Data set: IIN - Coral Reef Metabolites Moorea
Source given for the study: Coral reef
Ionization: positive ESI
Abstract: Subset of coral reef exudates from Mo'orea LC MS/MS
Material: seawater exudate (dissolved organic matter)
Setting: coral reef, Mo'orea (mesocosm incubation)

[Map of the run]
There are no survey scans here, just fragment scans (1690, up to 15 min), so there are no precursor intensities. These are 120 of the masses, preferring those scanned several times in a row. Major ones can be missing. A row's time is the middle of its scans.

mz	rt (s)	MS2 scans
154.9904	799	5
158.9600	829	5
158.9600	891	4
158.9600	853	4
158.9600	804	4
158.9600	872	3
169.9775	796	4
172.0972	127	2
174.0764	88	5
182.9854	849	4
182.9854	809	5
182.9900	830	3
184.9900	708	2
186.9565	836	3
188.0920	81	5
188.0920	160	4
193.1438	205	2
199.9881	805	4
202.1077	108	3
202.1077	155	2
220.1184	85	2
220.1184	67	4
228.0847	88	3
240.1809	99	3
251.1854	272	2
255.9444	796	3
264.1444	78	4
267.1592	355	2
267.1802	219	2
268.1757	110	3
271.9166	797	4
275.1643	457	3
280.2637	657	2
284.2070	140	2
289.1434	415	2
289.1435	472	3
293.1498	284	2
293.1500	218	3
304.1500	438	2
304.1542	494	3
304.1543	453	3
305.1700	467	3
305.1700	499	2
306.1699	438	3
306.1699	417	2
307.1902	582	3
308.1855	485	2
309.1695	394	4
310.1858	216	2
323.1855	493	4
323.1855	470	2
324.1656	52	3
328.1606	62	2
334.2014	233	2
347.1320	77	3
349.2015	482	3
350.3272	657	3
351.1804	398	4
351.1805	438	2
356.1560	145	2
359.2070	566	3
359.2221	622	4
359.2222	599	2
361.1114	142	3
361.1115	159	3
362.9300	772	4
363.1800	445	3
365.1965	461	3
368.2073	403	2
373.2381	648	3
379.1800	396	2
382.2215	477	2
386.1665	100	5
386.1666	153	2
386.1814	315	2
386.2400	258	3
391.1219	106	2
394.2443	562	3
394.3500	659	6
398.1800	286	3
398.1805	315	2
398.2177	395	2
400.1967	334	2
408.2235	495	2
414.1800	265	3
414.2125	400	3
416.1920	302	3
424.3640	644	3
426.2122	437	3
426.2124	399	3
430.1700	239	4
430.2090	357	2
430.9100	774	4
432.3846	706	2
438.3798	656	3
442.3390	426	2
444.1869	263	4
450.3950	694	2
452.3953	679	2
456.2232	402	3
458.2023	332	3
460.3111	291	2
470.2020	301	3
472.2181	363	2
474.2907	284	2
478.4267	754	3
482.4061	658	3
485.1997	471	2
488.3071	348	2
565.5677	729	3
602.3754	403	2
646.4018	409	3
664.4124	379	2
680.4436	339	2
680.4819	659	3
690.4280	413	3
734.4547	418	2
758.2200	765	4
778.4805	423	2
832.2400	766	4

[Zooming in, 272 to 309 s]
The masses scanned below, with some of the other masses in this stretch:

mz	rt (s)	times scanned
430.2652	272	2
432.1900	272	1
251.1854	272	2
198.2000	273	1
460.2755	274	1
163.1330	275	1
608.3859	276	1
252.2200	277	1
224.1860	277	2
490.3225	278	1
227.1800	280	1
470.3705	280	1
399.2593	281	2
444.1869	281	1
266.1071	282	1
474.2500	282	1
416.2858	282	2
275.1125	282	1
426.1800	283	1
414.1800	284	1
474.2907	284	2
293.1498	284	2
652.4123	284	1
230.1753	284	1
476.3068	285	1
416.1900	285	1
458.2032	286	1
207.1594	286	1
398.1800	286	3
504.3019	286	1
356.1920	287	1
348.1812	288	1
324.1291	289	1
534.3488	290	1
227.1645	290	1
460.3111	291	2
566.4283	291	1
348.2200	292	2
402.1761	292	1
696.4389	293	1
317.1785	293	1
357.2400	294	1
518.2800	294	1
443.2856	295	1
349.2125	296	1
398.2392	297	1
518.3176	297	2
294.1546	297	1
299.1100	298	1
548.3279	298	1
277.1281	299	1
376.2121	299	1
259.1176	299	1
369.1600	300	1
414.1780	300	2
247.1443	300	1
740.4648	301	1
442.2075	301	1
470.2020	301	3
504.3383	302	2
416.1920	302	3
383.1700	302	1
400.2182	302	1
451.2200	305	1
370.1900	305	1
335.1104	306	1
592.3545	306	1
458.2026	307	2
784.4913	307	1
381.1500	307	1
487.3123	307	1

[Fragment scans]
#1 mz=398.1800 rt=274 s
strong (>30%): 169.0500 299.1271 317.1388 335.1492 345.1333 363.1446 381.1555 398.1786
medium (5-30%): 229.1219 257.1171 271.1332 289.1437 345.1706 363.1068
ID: Peaks explained: 381.1555 C19H25O8+, 363.1446 C19H23O7+, 345.1333 C19H21O6+. Ion C19H28NO8+, likely [M+NH4]+ of C19H24O8; structure open.

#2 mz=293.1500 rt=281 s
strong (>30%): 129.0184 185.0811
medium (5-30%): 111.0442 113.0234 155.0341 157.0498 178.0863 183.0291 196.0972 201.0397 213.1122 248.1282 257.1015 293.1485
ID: Tentatively 2-acetamido-5-oxo-5-(2-phenylethylamino)pentanoic acid, CC(=O)NC(CCC(=O)NCCc1ccccc1)C(=O)O (C15H20N2O4, [M+H]+). Class: Carboxylic acids and derivatives. This scan alone may not settle the call.
Candidates for C15H20N2O4 [M+H]+, with the chance of each:
- 57% 2-acetamido-5-oxo-5-(2-phenylethylamino)pentanoic acid, CC(=O)NC(CCC(=O)NCCc1ccccc1)C(=O)O
- 43% not listed

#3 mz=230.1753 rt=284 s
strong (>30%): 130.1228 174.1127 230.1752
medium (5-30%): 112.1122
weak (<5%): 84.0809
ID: Neutral losses: C4H8 to 174.1127. [M+H]+ of C12H23NO3, probably Icaridin, CCC(C)OC(=O)N1CCCCC1CCO. Class: Piperidines.
Candidates for C12H23NO3 [M+H]+, with the chance of each:
- 81% Icaridin, CCC(C)OC(=O)N1CCCCC1CCO
- 19% not listed

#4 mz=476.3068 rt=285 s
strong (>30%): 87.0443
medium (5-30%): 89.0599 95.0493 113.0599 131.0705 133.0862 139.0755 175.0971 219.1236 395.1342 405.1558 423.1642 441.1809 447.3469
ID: Likely decaethylene glycol, OCCOCCOCCOCCOCCOCCOCCOCCOCCOCCO or a close isomer (C20H42O11, [M+NH4]+). Class: Organooxygen compounds.
Candidates for C20H42O11 [M+NH4]+, with the chance of each:
- 37% decaethylene glycol, OCCOCCOCCOCCOCCOCCOCCOCCOCCOCCO
- 63% not listed

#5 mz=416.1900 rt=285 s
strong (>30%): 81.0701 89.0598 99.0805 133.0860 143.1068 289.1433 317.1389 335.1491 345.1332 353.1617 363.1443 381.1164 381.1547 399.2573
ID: Ion C19H30NO9+, likely [M+NH4]+ of C19H26O9; structure open.

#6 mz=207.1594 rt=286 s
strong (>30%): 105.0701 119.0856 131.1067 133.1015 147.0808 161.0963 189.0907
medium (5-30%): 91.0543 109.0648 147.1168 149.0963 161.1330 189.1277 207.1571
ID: Fragments: 131.1067 C7H15O2+, 119.0856 C9H11+, 109.0648 C7H9O+, 105.0701 C8H9+, 91.0543 C7H7+. The ion is C10H23O4+. Possibly formed in the source.

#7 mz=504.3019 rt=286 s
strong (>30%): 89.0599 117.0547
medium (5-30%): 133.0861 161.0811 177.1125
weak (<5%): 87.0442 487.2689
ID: [M+NH4]+ of C21H42O12, probably COC(=O)COCCOCCOCCOCCOCCOCCOCCOCCOCCO. Class: Carboxylic acids and derivatives.
Candidates for C21H42O12 [M+NH4]+, with the chance of each:
- 78% COC(=O)COCCOCCOCCOCCOCCOCCOCCOCCOCCO
- 22% not listed

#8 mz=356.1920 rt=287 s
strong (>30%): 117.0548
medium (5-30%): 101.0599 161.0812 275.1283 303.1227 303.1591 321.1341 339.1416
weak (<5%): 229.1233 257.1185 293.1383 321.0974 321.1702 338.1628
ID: Tentatively COC(=O)COCCOCCOCCOCCOCC(=O)OC or a related isomer (C14H26O9, [M+NH4]+).
Candidates for C14H26O9 [M+NH4]+, with the chance of each:
- 8% COC(=O)COCCOCCOCCOCCOCC(=O)OC
- 5% O=C(O)CCOCCOCCOCCOCCOCCC(=O)O
- 87% not listed

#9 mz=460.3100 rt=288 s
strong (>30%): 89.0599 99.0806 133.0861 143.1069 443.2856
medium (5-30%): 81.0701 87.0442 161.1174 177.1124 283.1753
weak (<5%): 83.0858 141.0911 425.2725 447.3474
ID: Fragments: 443.2856 C20H43O10+, 143.1069 C8H15O2+, 133.0861 C6H13O3+, 89.0599 C4H9O2+. Ion C20H46NO10+, likely [M+NH4]+ of C20H42O10; structure open. Class: Organooxygen compounds.

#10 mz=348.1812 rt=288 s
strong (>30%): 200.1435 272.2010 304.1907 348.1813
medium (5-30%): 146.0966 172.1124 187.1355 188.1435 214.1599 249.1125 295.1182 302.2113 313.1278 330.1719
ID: Neutral losses: H2O to 330.1719, CO2 to 304.1907. Best ion formula, uncertain: C19H26NO5+.

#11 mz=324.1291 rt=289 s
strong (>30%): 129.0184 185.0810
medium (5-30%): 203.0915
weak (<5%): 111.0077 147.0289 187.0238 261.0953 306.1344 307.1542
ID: Fragments: 185.0810 C9H13O4+, 129.0184 C5H5O4+. Ion C12H22NO9+, likely [M+NH4]+ of C12H18O9; structure open. Class: Carboxylic acids and derivatives.

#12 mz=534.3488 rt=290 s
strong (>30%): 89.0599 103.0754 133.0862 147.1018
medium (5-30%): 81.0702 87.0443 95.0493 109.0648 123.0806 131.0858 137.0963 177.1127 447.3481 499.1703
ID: [M+NH4]+ of C23H48O12, probably COCCOCCOCCOCCOCCOCCOCCOCCOCCOCCOCCO. Class: Organooxygen compounds.
Candidates for C23H48O12 [M+NH4]+, with the chance of each:
- 72% COCCOCCOCCOCCOCCOCCOCCOCCOCCOCCOCCO
- 28% not listed

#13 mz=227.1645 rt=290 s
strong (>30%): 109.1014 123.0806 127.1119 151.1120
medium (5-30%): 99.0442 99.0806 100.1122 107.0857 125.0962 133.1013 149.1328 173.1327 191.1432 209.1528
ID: Neutral losses: H2O to 209.1528, 2 H2O to 191.1432, 3 H2O to 173.1327. Fragments: 151.1120 C10H15O+, 127.1119 C8H15O+, 123.0806 C8H11O+, 109.1014 C8H13+. Ion C13H23O3+, likely [M+H]+ of C13H22O3; structure open.
Candidates for C13H22O3 [M+H]+, with the chance of each:
- 19% 6,6-dimethyl-2,5,10-undecanetrione, CC(=O)CCCC(C)(C)C(=O)CCC(C)=O
- 81% not listed

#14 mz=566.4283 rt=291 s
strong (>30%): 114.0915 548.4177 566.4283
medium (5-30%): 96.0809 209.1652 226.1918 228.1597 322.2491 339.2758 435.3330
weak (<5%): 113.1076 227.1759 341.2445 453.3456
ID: Neutral losses: H2O to 548.4177. Assigned ions: 548.4177 C30H54N5O4+, 209.1652 C12H21N2O+, 114.0915 C6H12NO+. Tentatively O=C1CCCCCNC(=O)CCCCCNC(=O)CCCCCNC(=O)CCCCCNC(=O)CCCCCN1 (C30H55N5O5, [M+H]+).
Candidates for C30H55N5O5 [M+H]+, with the chance of each:
- 58% O=C1CCCCCNC(=O)CCCCCNC(=O)CCCCCNC(=O)CCCCCNC(=O)CCCCCN1
- 42% not listed

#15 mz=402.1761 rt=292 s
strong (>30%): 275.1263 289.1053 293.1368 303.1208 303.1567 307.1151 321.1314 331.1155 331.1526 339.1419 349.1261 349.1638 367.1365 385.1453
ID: The ion is C18H28NO9+. This scan alone may not settle the call.

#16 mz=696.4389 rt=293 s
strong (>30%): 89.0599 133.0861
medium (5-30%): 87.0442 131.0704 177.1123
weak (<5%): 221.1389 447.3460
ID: [M+NH4]+ of C30H62O16, probably HO-PEG15-OH, OCCOCCOCCOCCOCCOCCOCCOCCOCCOCCOCCOCCOCCOCCOCCO.
Candidates for C30H62O16 [M+NH4]+, with the chance of each:
- 89% HO-PEG15-OH, OCCOCCOCCOCCOCCOCCOCCOCCOCCOCCOCCOCCOCCOCCOCCO
- 11% not listed

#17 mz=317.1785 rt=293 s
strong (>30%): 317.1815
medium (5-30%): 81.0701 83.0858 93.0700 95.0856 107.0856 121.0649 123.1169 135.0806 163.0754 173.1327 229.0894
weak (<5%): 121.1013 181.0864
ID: Ranked ion formulas (unconfirmed): C16H29O4S+, score 0.54. If right, neutral C16H28O4S, [M+H]+. Assuming C16H29O4S+: assigned product ions: 95.0856 C7H11+, 93.0700 C7H9+, 81.0701 C6H9+.

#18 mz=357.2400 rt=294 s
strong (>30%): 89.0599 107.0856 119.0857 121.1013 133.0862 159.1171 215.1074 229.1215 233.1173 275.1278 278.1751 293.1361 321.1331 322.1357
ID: Small ions: 159.1171 C12H15+, 133.0862 C6H13O3+, 121.1013 C9H13+, 119.0857 C9H11+, 89.0599 C4H9O2+. Often a marker: 133.0862 (polyethylene glycol unit), 89.0599 (polyethylene glycol unit); isomers are possible.

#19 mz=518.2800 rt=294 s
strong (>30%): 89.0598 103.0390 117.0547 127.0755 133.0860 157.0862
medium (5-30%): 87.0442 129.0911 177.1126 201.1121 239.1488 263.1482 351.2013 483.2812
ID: Assigned ions: 133.0860 C6H13O3+, 127.0755 C7H11O2+, 117.0547 C5H9O3+, 89.0598 C4H9O2+. Best ion formula, uncertain: C21H44NO13+.

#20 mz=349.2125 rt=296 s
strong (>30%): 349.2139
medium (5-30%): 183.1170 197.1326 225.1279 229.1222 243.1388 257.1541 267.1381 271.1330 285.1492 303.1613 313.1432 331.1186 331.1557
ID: Probably not a sample metabolite as such: calcium adduct ion, CaC13H33N4O4+.

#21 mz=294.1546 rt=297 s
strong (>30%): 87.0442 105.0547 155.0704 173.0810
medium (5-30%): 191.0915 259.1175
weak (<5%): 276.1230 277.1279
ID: Tentatively 3R-[3R-(3R-Hydroxybutyryloxy)-butyryloxy)buteric acid, CC(O)CC(=O)OC(C)CC(=O)OC(C)CC(=O)O (C12H20O7, [M+NH4]+). Class: Carboxylic acids and derivatives.
Candidates for C12H20O7 [M+NH4]+, with the chance of each:
- 70% 3R-[3R-(3R-Hydroxybutyryloxy)-butyryloxy)buteric acid, CC(O)CC(=O)OC(C)CC(=O)OC(C)CC(=O)O
- 30% not listed

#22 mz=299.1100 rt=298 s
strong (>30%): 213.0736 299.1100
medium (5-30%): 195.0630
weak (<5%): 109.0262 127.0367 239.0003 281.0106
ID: Comes out with scan 21, and together they fit one molecule, C12H20O7, as [M+NH4]+ there and [M+Na]+ here. Peaks explained: 213.0736 C8H14NaO5+, 195.0630 C8H12NaO4+. [M+Na]+ of C12H20O7, probably 3R-[3R-(3R-Hydroxybutyryloxy)-butyryloxy)buteric acid, CC(O)CC(=O)OC(C)CC(=O)OC(C)CC(=O)O.
Candidates for C12H20O7 [M+Na]+, with the chance of each:
- 71% 3R-[3R-(3R-Hydroxybutyryloxy)-butyryloxy)buteric acid, CC(O)CC(=O)OC(C)CC(=O)OC(C)CC(=O)O
- 29% not listed

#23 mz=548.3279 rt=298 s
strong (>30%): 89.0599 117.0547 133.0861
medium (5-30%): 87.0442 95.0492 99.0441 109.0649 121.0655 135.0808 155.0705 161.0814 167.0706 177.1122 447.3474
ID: Tentatively COC(=O)COCCOCCOCCOCCOCCOCCOCCOCCOCCOCCO (C23H46O13, [M+NH4]+). Class: Carboxylic acids and derivatives.
Candidates for C23H46O13 [M+NH4]+, with the chance of each:
- 69% COC(=O)COCCOCCOCCOCCOCCOCCOCCOCCOCCOCCO
- 4% O=C(O)CCOCCOCCOCCOCCOCCOCCOCCOCCOCCOCCO
- 27% not listed

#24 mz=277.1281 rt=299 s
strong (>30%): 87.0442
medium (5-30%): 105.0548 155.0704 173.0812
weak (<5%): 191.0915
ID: Appears at about the same time as scan 22, and together they fit one molecule, C12H20O7, as [M+Na]+ there and [M+H]+ here. Tentatively 3R-[3R-(3R-Hydroxybutyryloxy)-butyryloxy)buteric acid, CC(O)CC(=O)OC(C)CC(=O)OC(C)CC(=O)O (C12H20O7, [M+H]+).
Candidates for C12H20O7 [M+H]+, with the chance of each:
- 54% 3R-[3R-(3R-Hydroxybutyryloxy)-butyryloxy)buteric acid, CC(O)CC(=O)OC(C)CC(=O)OC(C)CC(=O)O
- 46% not listed

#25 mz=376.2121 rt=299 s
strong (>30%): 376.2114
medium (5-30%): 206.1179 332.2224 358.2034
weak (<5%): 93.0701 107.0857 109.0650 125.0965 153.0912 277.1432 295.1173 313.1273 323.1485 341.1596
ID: Neutral losses: CO2 to 332.2224. Ion C21H30NO5+, likely [M+H]+ of C21H29NO5; structure open.

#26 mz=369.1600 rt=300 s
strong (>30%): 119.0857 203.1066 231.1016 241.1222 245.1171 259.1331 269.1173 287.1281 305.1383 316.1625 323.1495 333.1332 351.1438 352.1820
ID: Probably not a sample metabolite as such: calcium adduct ion, CaC12H31N3O5S+.

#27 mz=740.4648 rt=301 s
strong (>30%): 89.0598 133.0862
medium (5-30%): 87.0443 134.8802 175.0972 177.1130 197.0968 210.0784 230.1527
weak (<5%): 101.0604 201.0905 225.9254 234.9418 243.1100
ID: Assigned product ions: 197.0968 C14H13O+, 177.1130 C8H17O4+, 175.0972 C8H15O4+, 133.0862 C6H13O3+, 89.0598 C4H9O2+, 87.0443 C4H7O2+. [M+NH4]+ of C32H66O17, probably HO-PEG16-OH, OCCOCCOCCOCCOCCOCCOCCOCCOCCOCCOCCOCCOCCOCCOCCOCCO. Class: Organooxygen compounds.
Candidates for C32H66O17 [M+NH4]+, with the chance of each:
- 81% HO-PEG16-OH, OCCOCCOCCOCCOCCOCCOCCOCCOCCOCCOCCOCCOCCOCCOCCOCCO
- 19% not listed

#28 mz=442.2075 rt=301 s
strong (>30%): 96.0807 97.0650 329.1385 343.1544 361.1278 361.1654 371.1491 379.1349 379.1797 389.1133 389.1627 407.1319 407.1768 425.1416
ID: The ion is C21H32NO9+.

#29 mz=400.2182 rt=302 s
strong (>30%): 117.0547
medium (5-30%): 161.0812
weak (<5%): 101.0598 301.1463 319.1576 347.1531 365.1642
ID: Tentatively COC(=O)COCCOCCOCCOCCOCCOCC(=O)OC or a related isomer (C16H30O10, [M+NH4]+). Class: Carboxylic acids and derivatives.
Candidates for C16H30O10 [M+NH4]+, with the chance of each:
- 7% COC(=O)COCCOCCOCCOCCOCCOCC(=O)OC
- 7% O=C(O)CCOCCOCCOCCOCCOCCOCCC(=O)O
- 86% not listed

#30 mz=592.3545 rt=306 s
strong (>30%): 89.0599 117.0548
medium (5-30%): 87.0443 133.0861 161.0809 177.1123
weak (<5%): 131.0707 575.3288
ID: [M+NH4]+ of C25H50O14, probably COC(=O)COCCOCCOCCOCCOCCOCCOCCOCCOCCOCCOCCO. Class: Carboxylic acids and derivatives.
Candidates for C25H50O14 [M+NH4]+, with the chance of each:
- 74% COC(=O)COCCOCCOCCOCCOCCOCCOCCOCCOCCOCCOCCO
- 26% not listed

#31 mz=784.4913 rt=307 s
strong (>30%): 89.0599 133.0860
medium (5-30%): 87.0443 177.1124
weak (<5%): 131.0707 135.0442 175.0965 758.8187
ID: [M+NH4]+ of C34H70O18, probably HO-PEG17-OH, OCCOCCOCCOCCOCCOCCOCCOCCOCCOCCOCCOCCOCCOCCOCCOCCOCCO. Class: Organooxygen compounds.
Candidates for C34H70O18 [M+NH4]+, with the chance of each:
- 87% HO-PEG17-OH, OCCOCCOCCOCCOCCOCCOCCOCCOCCOCCOCCOCCOCCOCCOCCOCCOCCO
- 13% not listed

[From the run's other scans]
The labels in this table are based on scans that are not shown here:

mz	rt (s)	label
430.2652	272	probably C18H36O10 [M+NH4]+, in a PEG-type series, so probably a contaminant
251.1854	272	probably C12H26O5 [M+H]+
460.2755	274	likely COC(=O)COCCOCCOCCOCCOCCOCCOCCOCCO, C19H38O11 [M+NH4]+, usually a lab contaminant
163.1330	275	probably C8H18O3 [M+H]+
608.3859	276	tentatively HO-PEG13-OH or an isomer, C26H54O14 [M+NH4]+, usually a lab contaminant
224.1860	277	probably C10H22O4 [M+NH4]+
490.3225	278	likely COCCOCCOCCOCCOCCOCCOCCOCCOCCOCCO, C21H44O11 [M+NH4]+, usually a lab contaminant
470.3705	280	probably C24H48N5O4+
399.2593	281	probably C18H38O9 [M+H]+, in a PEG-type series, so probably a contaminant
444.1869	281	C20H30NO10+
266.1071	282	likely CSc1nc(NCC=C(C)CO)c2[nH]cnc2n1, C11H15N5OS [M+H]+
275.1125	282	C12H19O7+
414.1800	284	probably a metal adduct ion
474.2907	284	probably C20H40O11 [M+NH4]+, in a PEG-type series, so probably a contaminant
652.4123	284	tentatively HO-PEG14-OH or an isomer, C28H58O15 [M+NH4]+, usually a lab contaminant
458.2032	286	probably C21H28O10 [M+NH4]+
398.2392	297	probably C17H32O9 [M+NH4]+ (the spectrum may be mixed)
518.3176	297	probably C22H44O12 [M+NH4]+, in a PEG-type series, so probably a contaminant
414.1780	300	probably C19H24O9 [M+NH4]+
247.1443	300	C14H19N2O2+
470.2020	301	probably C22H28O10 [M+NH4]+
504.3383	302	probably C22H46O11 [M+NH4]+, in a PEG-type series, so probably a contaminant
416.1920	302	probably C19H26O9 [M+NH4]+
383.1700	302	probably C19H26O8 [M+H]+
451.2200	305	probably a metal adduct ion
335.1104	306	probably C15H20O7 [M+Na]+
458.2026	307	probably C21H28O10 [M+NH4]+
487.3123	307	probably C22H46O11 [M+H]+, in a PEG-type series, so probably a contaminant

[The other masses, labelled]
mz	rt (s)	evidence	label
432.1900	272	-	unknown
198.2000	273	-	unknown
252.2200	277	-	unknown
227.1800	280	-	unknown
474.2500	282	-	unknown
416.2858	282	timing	probably [M+NH4]+ of the molecule that gives 399.2593 (C18H38O9), in a PEG-type series, so probably a contaminant
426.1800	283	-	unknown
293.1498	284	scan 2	tentatively 2-acetamido-5-oxo-5-(2-phenylethylamino)pentanoic acid, C15H20N2O4 [M+H]+
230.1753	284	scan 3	likely Icaridin, C12H23NO3 [M+H]+
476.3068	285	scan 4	likely decaethylene glycol or an isomer, C20H42O11 [M+NH4]+, usually a lab contaminant
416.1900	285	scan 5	probably C19H26O9 [M+NH4]+
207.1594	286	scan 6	probably C10H23O4+
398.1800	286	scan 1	probably C19H24O8 [M+NH4]+
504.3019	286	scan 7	likely COC(=O)COCCOCCOCCOCCOCCOCCOCCOCCOCCO, C21H42O12 [M+NH4]+, usually a lab contaminant
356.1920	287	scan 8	tentatively COC(=O)COCCOCCOCCOCCOCC(=O)OC or an isomer, C14H26O9 [M+NH4]+, usually a lab contaminant
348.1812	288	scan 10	tentatively C19H26NO5+
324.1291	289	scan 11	probably C12H18O9 [M+NH4]+
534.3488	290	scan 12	likely COCCOCCOCCOCCOCCOCCOCCOCCOCCOCCOCCO, C23H48O12 [M+NH4]+, usually a lab contaminant
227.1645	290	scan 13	probably C13H22O3 [M+H]+
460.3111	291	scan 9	probably C20H42O10 [M+NH4]+, in a PEG-type series, so probably a contaminant
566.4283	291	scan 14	tentatively O=C1CCCCCNC(=O)CCCCCNC(=O)CCCCCNC(=O)CCCCCNC(=O)CCCCCN1, C30H55N5O5 [M+H]+, usually a lab contaminant
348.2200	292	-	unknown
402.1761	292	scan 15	probably C18H28NO9+
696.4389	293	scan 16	likely HO-PEG15-OH, C30H62O16 [M+NH4]+, usually a lab contaminant
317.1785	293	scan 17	unknown
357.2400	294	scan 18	unknown
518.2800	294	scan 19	tentatively C21H44NO13+
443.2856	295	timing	probably [M+H]+ of the molecule that gives 460.3111 (C20H42O10), in a PEG-type series, so probably a contaminant
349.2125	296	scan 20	probably a calcium adduct ion
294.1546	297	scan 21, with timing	probably [M+NH4]+ of the molecule that gives 299.1100 (C12H20O7)
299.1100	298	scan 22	likely 3R-[3R-(3R-Hydroxybutyryloxy)-butyryloxy)buteric acid, C12H20O7 [M+Na]+
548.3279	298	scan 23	tentatively COC(=O)COCCOCCOCCOCCOCCOCCOCCOCCOCCOCCO, C23H46O13 [M+NH4]+, usually a lab contaminant
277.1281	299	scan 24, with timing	probably [M+H]+ of the molecule that gives 299.1100 (C12H20O7)
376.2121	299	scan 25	probably C21H29NO5 [M+H]+
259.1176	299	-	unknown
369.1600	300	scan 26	probably a calcium adduct ion
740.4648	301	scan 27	likely HO-PEG16-OH, C32H66O17 [M+NH4]+, usually a lab contaminant
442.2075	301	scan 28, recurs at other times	C21H32NO9+ (perhaps background, or a peak's tail)
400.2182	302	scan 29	tentatively COC(=O)COCCOCCOCCOCCOCCOCC(=O)OC or an isomer, C16H30O10 [M+NH4]+, usually a lab contaminant
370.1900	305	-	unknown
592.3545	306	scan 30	likely COC(=O)COCCOCCOCCOCCOCCOCCOCCOCCOCCOCCOCCO, C25H50O14 [M+NH4]+, usually a lab contaminant
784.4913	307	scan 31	likely HO-PEG17-OH, C34H70O18 [M+NH4]+, usually a lab contaminant
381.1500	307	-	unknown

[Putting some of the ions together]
- At 281 s, 2 masses probably come from one molecule, C18H38O9, in a PEG-type series, so probably a contaminant: 399.2593 [M+H]+ and 416.2858 [M+NH4]+.
- At 291 s, 2 masses probably come from one molecule, C20H42O10, in a PEG-type series, so probably a contaminant: 460.3111 [M+NH4]+ and 443.2856 [M+H]+.
- At 298 s, 3 masses probably come from one molecule, likely 3R-[3R-(3R-Hydroxybutyryloxy)-butyryloxy)buteric acid (C12H20O7): 299.1100 [M+Na]+, 277.1281 [M+H]+ and 294.1546 [M+NH4]+.